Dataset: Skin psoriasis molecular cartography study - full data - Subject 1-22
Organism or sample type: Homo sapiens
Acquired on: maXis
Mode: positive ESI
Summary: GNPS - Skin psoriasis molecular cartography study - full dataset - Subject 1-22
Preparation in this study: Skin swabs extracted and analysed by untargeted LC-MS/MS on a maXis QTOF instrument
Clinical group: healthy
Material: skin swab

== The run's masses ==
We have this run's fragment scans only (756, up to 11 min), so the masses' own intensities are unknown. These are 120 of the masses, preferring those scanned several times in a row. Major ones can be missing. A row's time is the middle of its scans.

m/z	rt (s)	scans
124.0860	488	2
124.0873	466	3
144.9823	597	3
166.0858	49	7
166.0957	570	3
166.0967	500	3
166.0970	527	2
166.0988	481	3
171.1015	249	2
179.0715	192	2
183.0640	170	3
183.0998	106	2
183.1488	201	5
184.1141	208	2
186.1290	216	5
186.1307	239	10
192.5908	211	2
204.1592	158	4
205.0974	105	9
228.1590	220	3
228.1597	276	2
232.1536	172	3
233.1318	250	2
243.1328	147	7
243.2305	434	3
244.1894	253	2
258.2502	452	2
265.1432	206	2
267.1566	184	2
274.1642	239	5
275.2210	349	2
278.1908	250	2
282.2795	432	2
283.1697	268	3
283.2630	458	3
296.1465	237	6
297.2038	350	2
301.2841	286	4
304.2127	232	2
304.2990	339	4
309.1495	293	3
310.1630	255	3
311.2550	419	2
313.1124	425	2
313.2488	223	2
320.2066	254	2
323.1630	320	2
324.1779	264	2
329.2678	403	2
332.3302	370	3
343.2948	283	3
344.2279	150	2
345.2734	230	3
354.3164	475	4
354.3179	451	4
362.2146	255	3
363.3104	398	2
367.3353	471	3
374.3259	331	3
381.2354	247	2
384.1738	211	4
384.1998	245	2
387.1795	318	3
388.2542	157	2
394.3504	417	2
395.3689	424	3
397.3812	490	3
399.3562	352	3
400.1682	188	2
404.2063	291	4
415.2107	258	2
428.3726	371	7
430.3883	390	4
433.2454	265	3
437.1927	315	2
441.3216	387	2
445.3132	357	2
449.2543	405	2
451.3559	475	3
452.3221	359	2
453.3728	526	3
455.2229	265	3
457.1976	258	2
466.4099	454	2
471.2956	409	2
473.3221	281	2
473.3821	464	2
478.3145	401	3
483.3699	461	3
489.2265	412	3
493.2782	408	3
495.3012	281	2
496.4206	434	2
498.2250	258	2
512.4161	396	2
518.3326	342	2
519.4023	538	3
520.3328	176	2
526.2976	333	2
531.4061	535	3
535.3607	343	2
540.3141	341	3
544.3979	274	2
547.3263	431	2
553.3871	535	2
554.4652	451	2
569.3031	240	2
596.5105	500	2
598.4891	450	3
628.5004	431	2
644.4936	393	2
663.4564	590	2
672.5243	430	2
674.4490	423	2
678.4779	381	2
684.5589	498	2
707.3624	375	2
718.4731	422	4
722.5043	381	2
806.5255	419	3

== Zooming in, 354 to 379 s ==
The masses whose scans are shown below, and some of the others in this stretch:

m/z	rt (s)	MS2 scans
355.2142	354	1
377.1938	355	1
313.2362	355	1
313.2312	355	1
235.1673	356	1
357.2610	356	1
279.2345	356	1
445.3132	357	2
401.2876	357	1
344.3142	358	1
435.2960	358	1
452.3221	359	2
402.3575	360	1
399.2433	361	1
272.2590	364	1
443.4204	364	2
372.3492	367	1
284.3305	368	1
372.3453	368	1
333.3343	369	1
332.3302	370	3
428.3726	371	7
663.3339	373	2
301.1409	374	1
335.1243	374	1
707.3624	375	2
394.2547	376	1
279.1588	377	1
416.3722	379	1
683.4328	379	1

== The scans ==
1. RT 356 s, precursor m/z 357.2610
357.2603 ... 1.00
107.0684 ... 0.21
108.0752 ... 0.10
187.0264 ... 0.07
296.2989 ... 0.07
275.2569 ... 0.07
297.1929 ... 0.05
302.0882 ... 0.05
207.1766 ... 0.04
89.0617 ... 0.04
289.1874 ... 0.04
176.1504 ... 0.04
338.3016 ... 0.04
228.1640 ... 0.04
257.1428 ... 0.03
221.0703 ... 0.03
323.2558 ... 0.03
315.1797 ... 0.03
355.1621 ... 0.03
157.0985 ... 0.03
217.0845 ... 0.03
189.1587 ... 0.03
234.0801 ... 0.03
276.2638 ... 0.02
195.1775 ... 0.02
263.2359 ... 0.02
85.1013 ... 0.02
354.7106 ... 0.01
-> The ion is C18H38NaO5+. This ion alone may not settle the call.

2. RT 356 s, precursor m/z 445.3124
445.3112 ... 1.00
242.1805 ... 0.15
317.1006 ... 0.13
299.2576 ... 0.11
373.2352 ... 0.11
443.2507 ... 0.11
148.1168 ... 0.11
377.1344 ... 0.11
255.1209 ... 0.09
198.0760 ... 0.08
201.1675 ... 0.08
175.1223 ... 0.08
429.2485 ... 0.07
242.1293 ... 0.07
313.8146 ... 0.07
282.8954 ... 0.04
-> The ion is C22H46NaO7+. This ion alone may not settle the call.

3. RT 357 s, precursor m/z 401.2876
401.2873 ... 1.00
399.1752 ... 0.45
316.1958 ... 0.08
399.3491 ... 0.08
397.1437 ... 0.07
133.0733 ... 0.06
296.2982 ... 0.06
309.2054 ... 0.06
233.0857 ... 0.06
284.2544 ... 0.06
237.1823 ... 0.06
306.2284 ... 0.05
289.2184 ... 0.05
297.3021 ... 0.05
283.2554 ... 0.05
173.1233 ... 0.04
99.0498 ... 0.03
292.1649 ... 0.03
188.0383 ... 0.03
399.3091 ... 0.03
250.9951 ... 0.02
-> The ion is C20H42NaO6+. This ion alone may not settle the call.

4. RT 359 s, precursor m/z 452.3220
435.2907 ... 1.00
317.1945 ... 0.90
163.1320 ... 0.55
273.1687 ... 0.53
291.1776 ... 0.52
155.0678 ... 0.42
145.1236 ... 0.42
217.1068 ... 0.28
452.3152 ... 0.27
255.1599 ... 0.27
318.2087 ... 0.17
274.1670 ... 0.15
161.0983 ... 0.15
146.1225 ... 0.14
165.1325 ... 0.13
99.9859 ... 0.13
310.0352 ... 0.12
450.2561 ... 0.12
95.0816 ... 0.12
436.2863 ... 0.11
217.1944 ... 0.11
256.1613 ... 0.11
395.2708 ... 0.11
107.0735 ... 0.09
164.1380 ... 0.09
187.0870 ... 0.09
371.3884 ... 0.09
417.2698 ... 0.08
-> Tentative composition C22H46NO8+. This scan alone may not settle the call. Some main peaks are unassigned, so the spectrum may be mixed.

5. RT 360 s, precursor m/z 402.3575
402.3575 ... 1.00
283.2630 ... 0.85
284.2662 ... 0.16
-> Likely 2-hexadecanoyloxyethyl-bis(2-hydroxyethyl)-methylazanium, CCCCCCCCCCCCCCCC(=O)OCC[N+](C)(CCO)CCO or a close isomer (C23H48NO4, [M]+).
Annotated peaks: 283.2630: C18H35O2+ (loss of C5H13NO2) | 402.3575: C23H48NO4+ (precursor)

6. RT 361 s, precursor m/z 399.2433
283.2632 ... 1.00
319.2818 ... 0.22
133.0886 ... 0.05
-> Tentative composition C18H39O7S+. This ion alone may not settle the call. Some main peaks are unassigned, so the spectrum may be mixed.

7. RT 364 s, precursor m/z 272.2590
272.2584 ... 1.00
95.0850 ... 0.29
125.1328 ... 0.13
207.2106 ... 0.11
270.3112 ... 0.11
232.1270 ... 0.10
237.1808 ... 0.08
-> Tentative composition C16H34NO2+.
Annotated peaks: 95.0850: C7H11+ | 125.1328: C9H17+ (loss of C7H17NO2) | 207.2106: C15H27+ | 272.2584: C16H34NO2+ (precursor)

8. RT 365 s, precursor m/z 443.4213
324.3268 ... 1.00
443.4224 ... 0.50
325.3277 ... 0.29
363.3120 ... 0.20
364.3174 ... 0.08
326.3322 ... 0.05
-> Tentative composition C26H55N2O3+. This scan alone may not settle the call.
Annotated peaks: 324.3268: C21H42NO+ (loss of C5H13NO2) | 443.4224: C26H55N2O3+ (precursor)

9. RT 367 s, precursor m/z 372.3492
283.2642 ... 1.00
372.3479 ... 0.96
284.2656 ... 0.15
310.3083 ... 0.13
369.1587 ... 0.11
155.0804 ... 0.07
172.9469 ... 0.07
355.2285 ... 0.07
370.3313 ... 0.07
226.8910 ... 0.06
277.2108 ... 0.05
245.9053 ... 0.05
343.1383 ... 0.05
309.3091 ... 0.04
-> Tentatively 2-hexadecanoyloxyethyl-(2-hydroxyethyl)-dimethylazanium, CCCCCCCCCCCCCCCC(=O)OCC[N+](C)(C)CCO or a related isomer (C22H46NO3, [M]+).
Annotated peaks: 283.2642: C18H35O2+ (loss of C4H11NO) | 310.3083: C20H40NO+ (loss of C2H6O2) | 372.3479: C22H46NO3+ (precursor)

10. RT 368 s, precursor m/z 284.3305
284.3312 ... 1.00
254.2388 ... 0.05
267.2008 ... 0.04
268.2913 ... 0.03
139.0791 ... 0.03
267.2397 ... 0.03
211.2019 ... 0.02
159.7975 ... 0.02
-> Tentative composition C19H42N+.

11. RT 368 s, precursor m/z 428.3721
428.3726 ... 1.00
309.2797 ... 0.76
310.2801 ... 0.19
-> The ion is C25H50NO4+. This scan alone may not settle the call.
Annotated peaks: 309.2797: C20H37O2+ (loss of C5H13NO2) | 428.3726: C25H50NO4+ (precursor)
Ranked candidates for C25H50NO4 [M]+: CCCCCCCCC=CCCCCCCCC(=O)OCC[N+](C)(CCO)CCO, p=10% | CCCCCCCCCCCCCCCC(CC(=O)OCC[N+](C)(C)C)OC(C)=O (in silico), p=5% | not listed, p=85%

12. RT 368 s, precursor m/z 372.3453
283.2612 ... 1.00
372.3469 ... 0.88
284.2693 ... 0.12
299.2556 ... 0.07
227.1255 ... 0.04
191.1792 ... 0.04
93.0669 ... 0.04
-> Tentative composition C22H46NO3+.
Annotated peaks: 191.1792: C14H23+ | 283.2612: C18H35O2+ (loss of C4H11NO) | 299.2556: C18H35O3+ (loss of C4H11N) | 372.3469: C22H46NO3+ (precursor)

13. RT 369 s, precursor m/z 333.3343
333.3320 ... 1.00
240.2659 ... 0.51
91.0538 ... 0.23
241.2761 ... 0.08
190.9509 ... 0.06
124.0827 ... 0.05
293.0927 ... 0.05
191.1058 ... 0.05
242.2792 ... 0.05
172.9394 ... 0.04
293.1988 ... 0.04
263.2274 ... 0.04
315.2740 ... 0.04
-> The ion is C23H42N+. What was isolated is the M+1 isotope of that ion.

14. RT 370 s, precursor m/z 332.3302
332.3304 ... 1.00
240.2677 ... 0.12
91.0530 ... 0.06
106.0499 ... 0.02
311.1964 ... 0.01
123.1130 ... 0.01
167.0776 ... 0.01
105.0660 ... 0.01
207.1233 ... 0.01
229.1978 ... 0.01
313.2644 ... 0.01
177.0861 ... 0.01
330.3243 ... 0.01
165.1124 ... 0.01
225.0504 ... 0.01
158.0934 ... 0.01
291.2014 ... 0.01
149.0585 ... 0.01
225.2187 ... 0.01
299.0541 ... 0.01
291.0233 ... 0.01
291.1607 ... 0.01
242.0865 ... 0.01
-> Benzyl-dimethyl-tetradecylammonium, CCCCCCCCCCCCCC[N+](C)(C)Cc1ccccc1 or a close isomer (C23H42N, [M]+). Likely class: Benzene and substituted derivatives.
Annotated peaks: 91.0530: C7H7+ | 240.2677: C16H34N+ (loss of C7H8) | 332.3304: C23H42N+ (precursor)
Ranked candidates: Benzyl-dimethyl-tetradecylammonium, CCCCCCCCCCCCCC[N+](C)(C)Cc1ccccc1 as [M]+, p=47% | N-benzylhexadecan-1-amine, CCCCCCCCCCCCCCCCNCc1ccccc1 as [M+H]+, p=4% | not listed, p=49%

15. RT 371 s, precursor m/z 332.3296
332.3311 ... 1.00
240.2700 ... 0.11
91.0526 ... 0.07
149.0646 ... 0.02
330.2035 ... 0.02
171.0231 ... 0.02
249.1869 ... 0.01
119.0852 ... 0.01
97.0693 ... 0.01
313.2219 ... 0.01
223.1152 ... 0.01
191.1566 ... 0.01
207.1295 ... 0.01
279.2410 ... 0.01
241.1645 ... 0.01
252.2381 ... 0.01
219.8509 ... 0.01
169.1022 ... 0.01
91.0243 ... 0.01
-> Benzyl-dimethyl-tetradecylammonium, CCCCCCCCCCCCCC[N+](C)(C)Cc1ccccc1 or a close isomer (C23H42N, [M]+).

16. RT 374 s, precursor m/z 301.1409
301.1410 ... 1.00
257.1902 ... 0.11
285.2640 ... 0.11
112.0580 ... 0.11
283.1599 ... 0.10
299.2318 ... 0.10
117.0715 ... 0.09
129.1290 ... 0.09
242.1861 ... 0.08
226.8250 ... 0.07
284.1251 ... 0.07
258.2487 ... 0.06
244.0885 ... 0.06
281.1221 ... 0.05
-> Tentative composition C16H22NaO4+. This scan alone may not settle the call.

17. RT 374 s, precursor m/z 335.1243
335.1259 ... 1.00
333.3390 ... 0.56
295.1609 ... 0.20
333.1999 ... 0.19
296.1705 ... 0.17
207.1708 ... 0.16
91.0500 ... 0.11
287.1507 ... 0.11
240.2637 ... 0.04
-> Tentative composition C19H20NaO4+. This ion alone may not settle the call. Some main peaks are unassigned, so the spectrum may be mixed.

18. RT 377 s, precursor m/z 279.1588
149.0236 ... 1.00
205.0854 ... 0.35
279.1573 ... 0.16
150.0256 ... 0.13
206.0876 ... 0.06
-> Level 2: Dibutyl phthalate | C16H22O4 | [M+H]+ | CCCCOC(=O)c1ccccc1C(=O)OCCCC Alternative with the same formula: Diisobutyl phthalate (CC(C)COC(=O)c1ccccc1C(=O)OCC(C)C). Class: Benzenoids > Benzene and substituted derivatives.
Annotated peaks: 149.0236: C8H5O3+ (loss of C8H18O) | 205.0854: C12H13O3+ (loss of C4H10O) | 279.1573: C16H23O4+ (precursor)

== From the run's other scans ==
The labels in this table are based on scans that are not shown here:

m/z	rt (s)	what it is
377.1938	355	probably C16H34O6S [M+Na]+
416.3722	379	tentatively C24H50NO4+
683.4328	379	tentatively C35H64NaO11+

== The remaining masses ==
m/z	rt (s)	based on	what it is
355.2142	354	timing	probably [M+H]+ of the molecule that gives 377.1938 (C16H34O6S)
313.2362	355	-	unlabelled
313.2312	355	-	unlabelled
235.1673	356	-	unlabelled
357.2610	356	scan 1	probably C18H38NaO5+
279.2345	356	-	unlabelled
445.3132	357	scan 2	probably C22H46NaO7+
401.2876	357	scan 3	probably C20H42NaO6+
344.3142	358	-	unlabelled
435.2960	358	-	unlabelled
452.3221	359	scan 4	tentatively C22H46NO8+ (the spectrum may be mixed)
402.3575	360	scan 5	likely 2-hexadecanoyloxyethyl-bis(2-hydroxyethyl)-methylazanium or an isomer, C23H48NO4 [M]+, usually a lab contaminant
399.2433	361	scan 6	tentatively C18H39O7S+ (the spectrum may be mixed)
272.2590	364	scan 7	tentatively C16H34NO2+
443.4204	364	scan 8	tentatively C26H55N2O3+
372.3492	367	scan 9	tentatively 2-hexadecanoyloxyethyl-(2-hydroxyethyl)-dimethylazanium or an isomer, C22H46NO3 [M]+
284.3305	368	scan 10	tentatively C19H42N+
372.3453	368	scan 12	tentatively C22H46NO3+
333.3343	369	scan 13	perhaps an isotope peak of C23H42N+
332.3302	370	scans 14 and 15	Benzyl-dimethyl-tetradecylammonium or an isomer, C23H42N [M]+, usually a lab contaminant
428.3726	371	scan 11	probably C25H50NO4+
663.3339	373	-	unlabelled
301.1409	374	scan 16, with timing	probably [M+Na]+ of the molecule that gives 279.1588 (putatively Dibutyl phthalate or an isomer), usually a lab contaminant
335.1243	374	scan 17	tentatively C19H20NaO4+ (the spectrum may be mixed)
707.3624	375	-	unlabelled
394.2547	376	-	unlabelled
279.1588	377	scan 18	putatively Dibutyl phthalate or an isomer, C16H22O4 [M+H]+, usually a lab contaminant

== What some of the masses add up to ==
- At 355 s, 2 masses probably come from one molecule, C16H34O6S: 377.1938 [M+Na]+ and 355.2142 [M+H]+.
- At 377 s, 2 masses probably come from one molecule, putatively Dibutyl phthalate or an isomer (C16H22O4), usually a lab contaminant: 279.1588 [M+H]+ and 301.1409 [M+Na]+.